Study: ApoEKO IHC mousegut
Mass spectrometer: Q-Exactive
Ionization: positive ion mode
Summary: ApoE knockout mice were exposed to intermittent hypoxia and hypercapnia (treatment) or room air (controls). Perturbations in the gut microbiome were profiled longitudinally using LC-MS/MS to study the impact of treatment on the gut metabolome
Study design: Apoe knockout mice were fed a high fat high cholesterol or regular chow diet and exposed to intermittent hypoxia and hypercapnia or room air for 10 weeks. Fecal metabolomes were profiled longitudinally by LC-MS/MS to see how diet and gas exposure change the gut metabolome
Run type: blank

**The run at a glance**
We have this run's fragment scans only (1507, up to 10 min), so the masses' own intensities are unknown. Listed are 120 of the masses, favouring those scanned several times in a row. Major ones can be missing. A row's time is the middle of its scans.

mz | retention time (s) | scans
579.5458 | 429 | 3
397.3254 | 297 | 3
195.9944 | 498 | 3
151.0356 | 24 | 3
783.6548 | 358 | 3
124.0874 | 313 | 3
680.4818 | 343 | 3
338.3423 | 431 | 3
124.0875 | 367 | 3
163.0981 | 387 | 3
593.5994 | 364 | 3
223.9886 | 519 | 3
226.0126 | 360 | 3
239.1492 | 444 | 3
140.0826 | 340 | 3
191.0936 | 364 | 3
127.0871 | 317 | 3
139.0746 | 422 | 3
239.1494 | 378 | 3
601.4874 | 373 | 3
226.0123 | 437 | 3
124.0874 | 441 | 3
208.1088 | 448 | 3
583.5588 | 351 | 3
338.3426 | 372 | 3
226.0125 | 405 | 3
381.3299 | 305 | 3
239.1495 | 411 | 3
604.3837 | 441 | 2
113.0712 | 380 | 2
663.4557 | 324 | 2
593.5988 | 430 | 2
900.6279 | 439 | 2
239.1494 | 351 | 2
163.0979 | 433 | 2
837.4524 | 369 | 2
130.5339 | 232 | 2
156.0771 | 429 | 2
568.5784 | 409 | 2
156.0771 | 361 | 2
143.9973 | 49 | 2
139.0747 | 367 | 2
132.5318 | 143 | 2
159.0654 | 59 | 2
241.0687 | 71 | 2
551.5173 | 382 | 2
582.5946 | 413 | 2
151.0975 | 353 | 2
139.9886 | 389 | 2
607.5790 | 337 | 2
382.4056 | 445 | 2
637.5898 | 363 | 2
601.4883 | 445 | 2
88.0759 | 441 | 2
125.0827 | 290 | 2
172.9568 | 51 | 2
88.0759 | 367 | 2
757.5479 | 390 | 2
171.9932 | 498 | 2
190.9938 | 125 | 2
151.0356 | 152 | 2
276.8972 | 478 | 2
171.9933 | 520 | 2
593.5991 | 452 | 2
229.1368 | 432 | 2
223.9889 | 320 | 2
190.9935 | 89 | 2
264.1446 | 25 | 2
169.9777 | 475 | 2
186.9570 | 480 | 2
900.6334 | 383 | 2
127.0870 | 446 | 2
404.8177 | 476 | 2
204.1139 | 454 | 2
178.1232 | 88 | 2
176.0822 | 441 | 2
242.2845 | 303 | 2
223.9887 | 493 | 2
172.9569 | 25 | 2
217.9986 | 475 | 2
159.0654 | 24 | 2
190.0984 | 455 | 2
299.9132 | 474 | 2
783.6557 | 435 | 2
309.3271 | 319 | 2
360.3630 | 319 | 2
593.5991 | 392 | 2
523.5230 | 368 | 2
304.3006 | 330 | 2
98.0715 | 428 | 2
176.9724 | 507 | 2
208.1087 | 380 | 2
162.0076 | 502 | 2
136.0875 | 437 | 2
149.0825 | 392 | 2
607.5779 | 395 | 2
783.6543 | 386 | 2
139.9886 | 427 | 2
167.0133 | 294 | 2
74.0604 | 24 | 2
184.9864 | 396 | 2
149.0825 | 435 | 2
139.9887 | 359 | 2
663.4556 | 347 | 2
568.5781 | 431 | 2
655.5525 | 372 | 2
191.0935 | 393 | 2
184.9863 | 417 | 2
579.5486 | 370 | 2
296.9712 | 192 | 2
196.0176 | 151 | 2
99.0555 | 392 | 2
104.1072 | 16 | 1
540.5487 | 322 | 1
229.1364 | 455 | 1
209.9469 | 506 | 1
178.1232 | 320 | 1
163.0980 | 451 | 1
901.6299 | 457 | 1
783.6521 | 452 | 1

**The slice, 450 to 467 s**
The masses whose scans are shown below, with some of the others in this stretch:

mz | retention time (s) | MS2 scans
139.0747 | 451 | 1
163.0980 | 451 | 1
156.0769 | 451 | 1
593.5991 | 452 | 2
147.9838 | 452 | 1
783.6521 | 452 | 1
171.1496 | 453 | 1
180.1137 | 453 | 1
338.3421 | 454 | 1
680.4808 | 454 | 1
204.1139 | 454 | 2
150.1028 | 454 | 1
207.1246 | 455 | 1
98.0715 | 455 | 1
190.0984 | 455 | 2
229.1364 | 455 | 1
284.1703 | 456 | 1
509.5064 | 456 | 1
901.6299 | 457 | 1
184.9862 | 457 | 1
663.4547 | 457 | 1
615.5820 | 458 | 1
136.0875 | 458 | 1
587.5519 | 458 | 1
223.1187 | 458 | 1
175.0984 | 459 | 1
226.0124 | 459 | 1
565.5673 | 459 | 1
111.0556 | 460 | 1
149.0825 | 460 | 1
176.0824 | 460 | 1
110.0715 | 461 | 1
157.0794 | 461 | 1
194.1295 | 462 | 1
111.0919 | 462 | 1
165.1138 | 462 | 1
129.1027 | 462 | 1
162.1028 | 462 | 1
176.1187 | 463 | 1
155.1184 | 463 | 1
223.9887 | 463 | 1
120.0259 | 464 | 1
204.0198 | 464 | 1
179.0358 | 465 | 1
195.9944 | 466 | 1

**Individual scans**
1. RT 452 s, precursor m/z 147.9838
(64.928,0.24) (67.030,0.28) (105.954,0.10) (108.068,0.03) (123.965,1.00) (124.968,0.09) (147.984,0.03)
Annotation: Reads as inorganic or metal-containing ion. (p = 0.80)

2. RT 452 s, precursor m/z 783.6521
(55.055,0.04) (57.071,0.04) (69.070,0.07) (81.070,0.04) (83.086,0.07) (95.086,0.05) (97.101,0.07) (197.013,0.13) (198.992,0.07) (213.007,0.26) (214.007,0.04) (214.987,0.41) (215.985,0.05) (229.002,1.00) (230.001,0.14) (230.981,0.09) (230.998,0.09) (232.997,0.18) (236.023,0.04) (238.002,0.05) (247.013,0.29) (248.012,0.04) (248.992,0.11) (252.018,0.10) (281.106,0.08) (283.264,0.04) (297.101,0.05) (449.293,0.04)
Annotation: No formula scored well. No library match.

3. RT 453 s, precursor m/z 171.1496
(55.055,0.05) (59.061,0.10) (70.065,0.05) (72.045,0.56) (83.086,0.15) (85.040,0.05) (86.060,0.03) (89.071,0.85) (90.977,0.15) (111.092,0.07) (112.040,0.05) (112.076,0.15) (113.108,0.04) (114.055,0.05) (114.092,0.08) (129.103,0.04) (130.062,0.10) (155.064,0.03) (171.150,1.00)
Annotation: C9H19N2O+; most likely C9H18N2O as [M+H]+. No structure assigned. (p = 0.86).
Fragment ions:
  m/z 55.055 C4H7+
  m/z 59.061 C2H7N2+
  m/z 70.065 C4H8N+
  m/z 72.045 C3H6NO+ (C6H13N lost)
  m/z 83.086 C6H11+ (C3H8N2O lost)
  m/z 85.040 C3H5N2O+ (C6H14 lost)
  m/z 89.071 C3H9N2O+ (C6H10 lost)
  m/z 111.092 C6H11N2+ (C3H8O lost)
  m/z 112.076 C6H10NO+ (C3H9N lost)
  m/z 113.108 C6H13N2+ (C3H6O lost)
  m/z 114.092 C6H12NO+ (C3H7N lost)
  m/z 129.103 C6H13N2O+ (C3H6 lost)
  m/z 171.150 C9H19N2O+ (precursor)
Structure candidates for C9H18N2O [M+H]+, most likely first:
  3-Cyclohexyl-1,1-dimethylurea, CN(C)C(=O)NC1CCCCC1, p=27%
  other, p=73%

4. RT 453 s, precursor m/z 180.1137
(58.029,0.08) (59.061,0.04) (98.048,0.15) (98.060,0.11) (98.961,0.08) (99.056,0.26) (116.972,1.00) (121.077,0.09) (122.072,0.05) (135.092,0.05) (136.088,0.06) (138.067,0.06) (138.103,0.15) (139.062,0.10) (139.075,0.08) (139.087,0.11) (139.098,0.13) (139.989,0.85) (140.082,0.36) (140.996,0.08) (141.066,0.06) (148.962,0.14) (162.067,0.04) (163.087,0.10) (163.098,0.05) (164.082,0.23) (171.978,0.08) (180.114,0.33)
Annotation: Composition C9H14N3O+; not identified further. A better scan would help confirm this. Much of the strong signal is not assigned to this ion.

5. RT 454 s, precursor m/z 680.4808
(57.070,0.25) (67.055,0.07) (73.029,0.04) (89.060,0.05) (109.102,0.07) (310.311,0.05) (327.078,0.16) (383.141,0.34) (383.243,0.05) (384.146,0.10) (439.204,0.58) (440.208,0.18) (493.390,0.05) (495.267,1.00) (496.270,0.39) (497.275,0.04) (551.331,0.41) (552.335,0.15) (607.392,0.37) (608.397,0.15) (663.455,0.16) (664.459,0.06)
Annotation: [M+NH4]+ of C42H63O4P, probably Tris(2,4-di-tert-butylphenyl)phosphate, CC(C)(C)c1ccc(OP(=O)(Oc2ccc(C(C)(C)C)cc2C(C)(C)C)Oc2ccc(C(C)(C)C)cc2C(C)(C)C)c(C(C)(C)C)c1. (p = 0.74).
Fragment ions:
  m/z 57.070 C4H9+ (*C(C)(C)C)
  m/z 67.055 C5H7+
  m/z 109.102 C8H13+
  m/z 310.311 C20H40NO+
  m/z 327.078 C18H16O4P+
  m/z 383.141 C22H24O4P+
  m/z 439.204 C26H32O4P+
  m/z 495.267 C30H40O4P+
  m/z 551.331 C34H48O4P+
  m/z 607.392 C38H56O4P+ (C4H11N lost)
  m/z 663.455 C42H64O4P+ (NH3 lost)
Structure candidates for C42H63O4P [M+NH4]+, most likely first:
  Tris(2,4-di-tert-butylphenyl)phosphate, CC(C)(C)c1ccc(OP(=O)(Oc2ccc(C(C)(C)C)cc2C(C)(C)C)Oc2ccc(C(C)(C)C)cc2C(C)(C)C)c(C(C)(C)C)c1, p=74%
  other, p=26%

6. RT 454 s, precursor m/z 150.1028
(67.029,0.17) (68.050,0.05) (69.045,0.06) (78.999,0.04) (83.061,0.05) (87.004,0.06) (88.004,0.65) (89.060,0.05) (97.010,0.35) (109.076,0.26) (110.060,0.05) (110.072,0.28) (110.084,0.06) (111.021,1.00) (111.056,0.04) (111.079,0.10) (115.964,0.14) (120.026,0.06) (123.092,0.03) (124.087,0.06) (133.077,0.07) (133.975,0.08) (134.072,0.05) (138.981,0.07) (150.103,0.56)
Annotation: Composition C8H12N3+; not identified further. A better scan would help confirm this. Much of the strong signal is not assigned to this ion.

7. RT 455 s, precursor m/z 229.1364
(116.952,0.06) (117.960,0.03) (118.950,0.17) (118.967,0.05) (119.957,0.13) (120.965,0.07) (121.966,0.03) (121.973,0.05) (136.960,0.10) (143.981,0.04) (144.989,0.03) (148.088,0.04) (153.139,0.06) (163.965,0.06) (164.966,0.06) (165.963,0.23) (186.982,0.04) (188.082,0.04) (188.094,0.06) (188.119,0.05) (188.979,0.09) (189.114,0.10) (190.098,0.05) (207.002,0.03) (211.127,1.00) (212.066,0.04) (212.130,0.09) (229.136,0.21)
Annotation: Neutral losses: H2O to 211.127. No formula scored well. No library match.

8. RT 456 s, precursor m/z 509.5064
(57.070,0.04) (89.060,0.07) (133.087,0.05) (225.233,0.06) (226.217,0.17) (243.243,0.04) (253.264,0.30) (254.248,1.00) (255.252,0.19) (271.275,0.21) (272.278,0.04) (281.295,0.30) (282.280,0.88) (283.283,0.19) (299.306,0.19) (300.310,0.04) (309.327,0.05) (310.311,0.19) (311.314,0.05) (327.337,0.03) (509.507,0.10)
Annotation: Tentatively N-[2-(tetradecanoylamino)ethyl]hexadecanamide, CCCCCCCCCCCCCCCC(=O)NCCNC(=O)CCCCCCCCCCCCC or a related isomer (C32H64N2O2, [M+H]+). (p = 0.61).
Fragment ions:
  m/z 57.070 C4H9+
  m/z 225.233 C14H29N2+
  m/z 226.217 C14H28NO+
  m/z 253.264 C16H33N2+
  m/z 254.248 C16H32NO+
  m/z 271.275 C16H35N2O+
  m/z 281.295 C18H37N2+
  m/z 282.280 C18H36NO+
  m/z 299.306 C18H39N2O+
  m/z 309.327 C20H41N2+
  m/z 310.311 C20H40NO+
  m/z 509.507 C32H65N2O2+ (precursor)

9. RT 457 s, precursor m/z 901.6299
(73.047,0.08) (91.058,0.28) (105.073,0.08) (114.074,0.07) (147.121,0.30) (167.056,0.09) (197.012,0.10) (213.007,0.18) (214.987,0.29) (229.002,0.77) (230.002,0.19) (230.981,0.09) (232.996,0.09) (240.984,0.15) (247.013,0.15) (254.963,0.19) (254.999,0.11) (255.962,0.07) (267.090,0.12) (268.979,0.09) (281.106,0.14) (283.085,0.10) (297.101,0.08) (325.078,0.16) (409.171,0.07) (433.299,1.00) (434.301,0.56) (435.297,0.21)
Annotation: No formula scored well. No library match.

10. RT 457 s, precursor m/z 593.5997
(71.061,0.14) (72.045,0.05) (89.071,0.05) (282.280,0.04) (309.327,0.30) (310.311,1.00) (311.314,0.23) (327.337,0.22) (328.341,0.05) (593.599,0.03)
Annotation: Likely CCCCCCCCCCCCCCCCCC(=O)NCCNC(=O)CCCCCCCCCCCCCCCCC or a close isomer (C38H76N2O2, [M+H]+). (p = 0.74). Likely class: Fatty Acyls.
Fragment ions:
  m/z 71.061 C3H7N2+
  m/z 72.045 C3H6NO+
  m/z 89.071 C3H9N2O+
  m/z 309.327 C20H41N2+
  m/z 310.311 C20H40NO+
  m/z 327.337 C20H43N2O+
  m/z 593.599 C38H77N2O2+ (precursor)

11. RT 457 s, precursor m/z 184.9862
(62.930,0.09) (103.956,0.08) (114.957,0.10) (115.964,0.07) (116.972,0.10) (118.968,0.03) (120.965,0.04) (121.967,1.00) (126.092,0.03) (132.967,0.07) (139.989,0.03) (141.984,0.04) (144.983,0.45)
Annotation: Reads as inorganic or metal-containing ion. (p = 0.80)

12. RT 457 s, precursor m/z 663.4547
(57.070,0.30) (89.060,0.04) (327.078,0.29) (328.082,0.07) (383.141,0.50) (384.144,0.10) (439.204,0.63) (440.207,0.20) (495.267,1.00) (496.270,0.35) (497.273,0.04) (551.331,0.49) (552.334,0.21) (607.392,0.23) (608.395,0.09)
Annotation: Comes out with scan 5, and the two masses fit one molecule, C42H63O4P, as [M+NH4]+ there and [M+H]+ here. Putatively Tris(2,4-di-tert-butylphenyl)phosphate (C42H63O4P, [M+H]+): CC(C)(C)c1ccc(OP(=O)(Oc2ccc(C(C)(C)C)cc2C(C)(C)C)Oc2ccc(C(C)(C)C)cc2C(C)(C)C)c(C(C)(C)C)c1. Class: Organic acids and derivatives > Organic phosphoric acids and derivatives.
Fragment ions:
  m/z 327.078 C18H16O4P+
  m/z 383.141 C22H24O4P+
  m/z 439.204 C26H32O4P+
  m/z 495.267 C30H40O4P+
  m/z 551.331 C34H48O4P+
  m/z 607.392 C38H56O4P+ (C4H8 lost)

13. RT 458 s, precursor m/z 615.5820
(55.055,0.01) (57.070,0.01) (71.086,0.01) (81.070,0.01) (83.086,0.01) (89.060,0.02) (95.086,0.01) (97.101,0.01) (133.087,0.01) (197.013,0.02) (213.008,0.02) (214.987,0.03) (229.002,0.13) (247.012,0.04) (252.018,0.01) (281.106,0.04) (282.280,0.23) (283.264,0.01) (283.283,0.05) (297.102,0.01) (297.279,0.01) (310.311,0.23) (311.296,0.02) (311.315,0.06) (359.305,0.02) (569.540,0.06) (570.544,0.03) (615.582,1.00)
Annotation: Tentatively CCCCCCCCCCCCCCCCCC(=O)NCCNC(=O)CCCCCCCCCCCCCCCCC or a related isomer (C38H76N2O2, [M+Na]+). This ion alone may not settle the call. (p = 0.65).
Fragment ions:
  m/z 57.070 C4H9+
  m/z 71.086 C5H11+
  m/z 95.086 C7H11+
  m/z 282.280 C18H36NO+
  m/z 283.264 C18H35O2+
  m/z 310.311 C20H40NO+
  m/z 311.296 C20H39O2+
  m/z 359.305 C21H40N2NaO+
  m/z 569.540 C36H70N2NaO+ (C2H6O lost)
  m/z 615.582 C38H76N2NaO2+ (precursor)

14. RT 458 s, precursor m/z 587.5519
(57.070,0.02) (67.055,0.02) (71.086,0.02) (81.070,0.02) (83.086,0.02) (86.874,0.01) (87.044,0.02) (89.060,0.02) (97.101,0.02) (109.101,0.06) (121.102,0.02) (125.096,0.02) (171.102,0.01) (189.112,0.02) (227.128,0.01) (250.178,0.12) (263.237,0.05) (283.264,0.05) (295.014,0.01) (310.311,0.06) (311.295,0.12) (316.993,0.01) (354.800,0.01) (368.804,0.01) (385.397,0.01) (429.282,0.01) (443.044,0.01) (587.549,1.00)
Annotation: No formula scored well. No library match.

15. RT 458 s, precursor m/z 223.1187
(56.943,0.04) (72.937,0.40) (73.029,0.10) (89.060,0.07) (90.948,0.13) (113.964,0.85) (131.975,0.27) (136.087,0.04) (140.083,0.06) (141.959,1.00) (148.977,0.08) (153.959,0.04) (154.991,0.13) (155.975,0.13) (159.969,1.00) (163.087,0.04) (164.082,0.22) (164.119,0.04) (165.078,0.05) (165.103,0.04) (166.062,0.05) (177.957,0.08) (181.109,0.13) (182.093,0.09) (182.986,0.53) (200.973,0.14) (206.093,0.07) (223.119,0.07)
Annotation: Ion formula probably C9H19O6+. Much of the strong signal is not assigned to this ion.

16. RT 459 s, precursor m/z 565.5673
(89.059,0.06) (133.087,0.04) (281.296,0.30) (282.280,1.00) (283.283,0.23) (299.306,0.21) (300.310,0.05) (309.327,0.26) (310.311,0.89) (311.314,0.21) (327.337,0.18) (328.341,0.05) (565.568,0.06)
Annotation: Likely N-[2-(hexadecanoylamino)ethyl]octadecanamide, CCCCCCCCCCCCCCCCCC(=O)NCCNC(=O)CCCCCCCCCCCCCCC or a close isomer (C36H72N2O2, [M+H]+). (p = 0.73). Likely class: Fatty Acyls.
Fragment ions:
  m/z 281.296 C18H37N2+
  m/z 282.280 C18H36NO+
  m/z 299.306 C18H39N2O+
  m/z 309.327 C20H41N2+
  m/z 310.311 C20H40NO+
  m/z 327.337 C20H43N2O+
  m/z 565.568 C36H73N2O2+ (precursor)

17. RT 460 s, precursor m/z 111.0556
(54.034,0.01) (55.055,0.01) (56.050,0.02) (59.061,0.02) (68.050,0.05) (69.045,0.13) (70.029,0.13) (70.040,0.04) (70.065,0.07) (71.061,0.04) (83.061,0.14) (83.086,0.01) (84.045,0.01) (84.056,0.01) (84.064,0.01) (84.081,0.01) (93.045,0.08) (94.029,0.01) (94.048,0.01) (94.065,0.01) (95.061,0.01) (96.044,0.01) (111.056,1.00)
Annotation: Composition C5H7N2O+; not identified further. (p = 1.00).
Fragment ions:
  m/z 56.050 C3H6N+ (C2HNO lost)
  m/z 68.050 C4H6N+ (HNCO lost)
  m/z 69.045 C3H5N2+ (C2H2O lost)
  m/z 70.029 C3H4NO+ (C2H3N lost)
  m/z 83.061 C4H7N2+ (CO lost)
  m/z 84.045 C4H6NO+ (HCN lost)
  m/z 93.045 C5H5N2+ (H2O lost)
  m/z 94.029 C5H4NO+ (NH3 lost)
  m/z 111.056 C5H7N2O+ (precursor)

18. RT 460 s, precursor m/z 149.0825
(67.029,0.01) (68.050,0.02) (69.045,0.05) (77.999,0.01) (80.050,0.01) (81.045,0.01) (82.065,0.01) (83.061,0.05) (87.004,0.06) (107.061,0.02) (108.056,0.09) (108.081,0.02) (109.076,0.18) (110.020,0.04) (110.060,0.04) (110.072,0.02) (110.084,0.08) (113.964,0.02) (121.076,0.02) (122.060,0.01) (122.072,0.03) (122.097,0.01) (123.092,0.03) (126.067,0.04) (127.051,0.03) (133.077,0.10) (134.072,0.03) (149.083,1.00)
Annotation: Composition C7H9N4+; not identified further. A better scan would help confirm this.

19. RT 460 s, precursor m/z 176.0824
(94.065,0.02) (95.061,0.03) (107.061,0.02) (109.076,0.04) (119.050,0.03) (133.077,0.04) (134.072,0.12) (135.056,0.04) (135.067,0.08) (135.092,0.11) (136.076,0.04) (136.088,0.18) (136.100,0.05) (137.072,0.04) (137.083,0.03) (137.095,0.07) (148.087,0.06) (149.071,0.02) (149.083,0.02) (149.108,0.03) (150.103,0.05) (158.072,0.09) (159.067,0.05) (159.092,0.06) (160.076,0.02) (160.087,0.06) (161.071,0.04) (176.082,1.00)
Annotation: C9H10N3O+; most likely C9H9N3O as [M+H]+. No structure assigned. (p = 0.80).
Fragment ions:
  m/z 94.065 C6H8N+ (C3H2N2O lost)
  m/z 95.061 C5H7N2+ (C4H3NO lost)
  m/z 107.061 C6H7N2+ (C3H3NO lost)
  m/z 109.076 C6H9N2+ (C3HNO lost)
  m/z 119.050 C8H7O+ (CH3N3 lost)
  m/z 133.077 C8H9N2+ (HNCO lost)
  m/z 134.072 C7H8N3+ (C2H2O lost)
  m/z 135.056 C7H7N2O+ (C2H3N lost)
  m/z 136.076 C8H10NO+ (CN2 lost)
  m/z 137.072 C7H9N2O+ (C2HN lost)
  m/z 148.087 C8H10N3+ (CO lost)
  m/z 149.071 C8H9N2O+ (HCN lost)
  m/z 158.072 C9H8N3+ (H2O lost)
  m/z 176.082 C9H10N3O+ (precursor)

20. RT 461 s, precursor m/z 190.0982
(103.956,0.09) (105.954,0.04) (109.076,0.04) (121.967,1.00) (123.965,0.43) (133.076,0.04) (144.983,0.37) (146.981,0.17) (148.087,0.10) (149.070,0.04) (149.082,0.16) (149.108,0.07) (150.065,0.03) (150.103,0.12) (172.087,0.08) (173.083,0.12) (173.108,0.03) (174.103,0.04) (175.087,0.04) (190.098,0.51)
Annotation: Composition C10H12N3O+; not identified further. A better scan would help confirm this. Much of the strong signal is not assigned to this ion.

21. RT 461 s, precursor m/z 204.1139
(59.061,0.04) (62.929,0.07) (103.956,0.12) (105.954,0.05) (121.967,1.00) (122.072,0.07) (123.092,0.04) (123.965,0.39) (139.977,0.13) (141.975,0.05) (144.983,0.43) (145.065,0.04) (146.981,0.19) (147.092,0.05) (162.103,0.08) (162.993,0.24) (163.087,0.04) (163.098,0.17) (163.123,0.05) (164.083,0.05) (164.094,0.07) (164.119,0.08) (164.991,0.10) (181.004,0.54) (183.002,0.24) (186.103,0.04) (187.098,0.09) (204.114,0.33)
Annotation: Ion formula probably C11H14N3O+. This spectrum alone may not be enough to confirm it. Much of the strong signal is not assigned to this ion.

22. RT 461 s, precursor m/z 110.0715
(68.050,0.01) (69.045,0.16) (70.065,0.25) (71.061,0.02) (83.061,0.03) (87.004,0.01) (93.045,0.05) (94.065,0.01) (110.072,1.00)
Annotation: Composition C5H8N3+; not identified further. (p = 1.00).
Fragment ions:
  m/z 68.050 C4H6N+ (CH2N2 lost)
  m/z 69.045 C3H5N2+ (C2H3N lost)
  m/z 70.065 C4H8N+ (CN2 lost)
  m/z 71.061 C3H7N2+ (C2HN lost)
  m/z 83.061 C4H7N2+ (HCN lost)
  m/z 93.045 C5H5N2+ (NH3 lost)
  m/z 110.072 C5H8N3+ (precursor)

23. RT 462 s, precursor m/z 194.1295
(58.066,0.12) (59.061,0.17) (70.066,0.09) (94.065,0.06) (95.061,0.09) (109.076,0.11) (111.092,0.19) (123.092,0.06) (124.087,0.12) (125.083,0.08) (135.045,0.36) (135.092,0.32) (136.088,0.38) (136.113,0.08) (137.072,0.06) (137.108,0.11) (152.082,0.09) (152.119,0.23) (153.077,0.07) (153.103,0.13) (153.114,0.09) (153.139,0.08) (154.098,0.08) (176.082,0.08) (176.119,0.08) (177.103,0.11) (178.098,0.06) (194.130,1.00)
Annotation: Composition C10H16N3O+; not identified further. (p = 0.91).
Fragment ions:
  m/z 58.066 C3H8N+
  m/z 59.061 C2H7N2+
  m/z 70.066 C4H8N+
  m/z 94.065 C6H8N+
  m/z 95.061 C5H7N2+ (C5H9NO lost)
  m/z 109.076 C6H9N2+ (C4H7NO lost)
  m/z 111.092 C6H11N2+ (C4H5NO lost)
  m/z 123.092 C7H11N2+ (C3H5NO lost)
  m/z 124.087 C6H10N3+ (C4H6O lost)
  m/z 135.092 C8H11N2+ (C2H5NO lost)
  m/z 136.088 C7H10N3+ (C3H6O lost)
  m/z 136.113 C9H14N+ (CH2N2O lost)
  m/z 137.072 C7H9N2O+ (C3H7N lost)
  m/z 137.108 C8H13N2+ (C2H3NO lost)
  m/z 152.082 C7H10N3O+ (C3H6 lost)
  m/z 152.119 C8H14N3+ (C2H2O lost)
  m/z 153.103 C8H13N2O+ (C2H3N lost)
  m/z 154.098 C7H12N3O+ (C3H4 lost)
  m/z 176.119 C10H14N3+ (H2O lost)
  m/z 177.103 C10H13N2O+ (NH3 lost)
  m/z 178.098 C9H12N3O+ (CH4 lost)
  m/z 194.130 C10H16N3O+ (precursor)

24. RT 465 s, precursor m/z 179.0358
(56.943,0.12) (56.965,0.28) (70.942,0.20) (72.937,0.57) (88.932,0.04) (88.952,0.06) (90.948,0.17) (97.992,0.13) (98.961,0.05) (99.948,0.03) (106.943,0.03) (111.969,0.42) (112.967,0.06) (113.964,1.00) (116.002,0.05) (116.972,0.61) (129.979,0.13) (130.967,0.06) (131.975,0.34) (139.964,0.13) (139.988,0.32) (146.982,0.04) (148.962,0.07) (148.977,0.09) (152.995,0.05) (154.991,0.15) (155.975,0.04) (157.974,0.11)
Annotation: Reads as inorganic or metal-containing ion. (p = 0.65)

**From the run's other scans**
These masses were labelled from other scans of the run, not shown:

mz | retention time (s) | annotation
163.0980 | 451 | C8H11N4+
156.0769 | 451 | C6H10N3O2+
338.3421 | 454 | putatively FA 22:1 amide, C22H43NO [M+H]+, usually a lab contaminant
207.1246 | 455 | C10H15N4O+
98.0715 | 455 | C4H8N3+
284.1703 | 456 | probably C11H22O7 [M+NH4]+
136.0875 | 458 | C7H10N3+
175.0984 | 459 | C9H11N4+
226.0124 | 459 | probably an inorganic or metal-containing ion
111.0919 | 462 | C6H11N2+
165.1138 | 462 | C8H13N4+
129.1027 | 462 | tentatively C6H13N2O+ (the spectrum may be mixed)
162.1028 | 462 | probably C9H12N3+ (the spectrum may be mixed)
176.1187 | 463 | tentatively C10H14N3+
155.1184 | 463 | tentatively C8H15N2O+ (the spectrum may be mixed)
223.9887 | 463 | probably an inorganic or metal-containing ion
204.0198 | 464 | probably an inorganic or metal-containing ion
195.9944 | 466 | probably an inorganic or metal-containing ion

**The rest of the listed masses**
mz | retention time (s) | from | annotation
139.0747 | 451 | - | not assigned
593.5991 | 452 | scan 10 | likely CCCCCCCCCCCCCCCCCC(=O)NCCNC(=O)CCCCCCCCCCCCCCCCC or an isomer, C38H76N2O2 [M+H]+, usually a lab contaminant
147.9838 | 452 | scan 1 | probably an inorganic or metal-containing ion
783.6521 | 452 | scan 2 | not assigned
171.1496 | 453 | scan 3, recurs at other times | probably C9H18N2O [M+H]+ (perhaps background, or a peak's tail)
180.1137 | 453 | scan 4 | probably C9H14N3O+ (the spectrum may be mixed)
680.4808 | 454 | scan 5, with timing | probably [M+NH4]+ of the molecule that gives 663.4547 (putatively Tris(2,4-di-tert-butylphenyl)phosphate), usually a lab contaminant
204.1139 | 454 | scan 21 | tentatively C11H14N3O+ (the spectrum may be mixed)
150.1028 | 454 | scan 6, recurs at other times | probably C8H12N3+ (the spectrum may be mixed) (perhaps background, or a peak's tail)
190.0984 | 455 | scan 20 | probably C10H12N3O+ (the spectrum may be mixed)
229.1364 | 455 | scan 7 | not assigned
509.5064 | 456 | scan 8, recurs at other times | tentatively N-[2-(tetradecanoylamino)ethyl]hexadecanamide or an isomer, C32H64N2O2 [M+H]+, usually a lab contaminant (perhaps background, or a peak's tail)
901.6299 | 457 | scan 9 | not assigned
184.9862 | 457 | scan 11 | probably an inorganic or metal-containing ion
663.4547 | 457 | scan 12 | putatively Tris(2,4-di-tert-butylphenyl)phosphate, C42H63O4P [M+H]+, usually a lab contaminant
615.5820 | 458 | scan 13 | tentatively CCCCCCCCCCCCCCCCCC(=O)NCCNC(=O)CCCCCCCCCCCCCCCCC or an isomer, C38H76N2O2 [M+Na]+, usually a lab contaminant
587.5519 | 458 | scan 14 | not assigned
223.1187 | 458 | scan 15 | tentatively C9H19O6+ (the spectrum may be mixed)
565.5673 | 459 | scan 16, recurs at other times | likely N-[2-(hexadecanoylamino)ethyl]octadecanamide or an isomer, C36H72N2O2 [M+H]+, usually a lab contaminant (perhaps background, or a peak's tail)
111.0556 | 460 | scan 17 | C5H7N2O+
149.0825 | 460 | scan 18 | probably C7H9N4+
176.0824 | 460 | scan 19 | probably C9H9N3O [M+H]+
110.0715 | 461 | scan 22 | C5H8N3+
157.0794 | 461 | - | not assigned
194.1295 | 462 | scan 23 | C10H16N3O+
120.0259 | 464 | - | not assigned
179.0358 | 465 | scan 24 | probably an inorganic or metal-containing ion

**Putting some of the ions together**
- At 457 s, 2 masses probably come from one molecule, putatively Tris(2,4-di-tert-butylphenyl)phosphate (C42H63O4P), usually a lab contaminant: 663.4547 [M+H]+ and 680.4808 [M+NH4]+.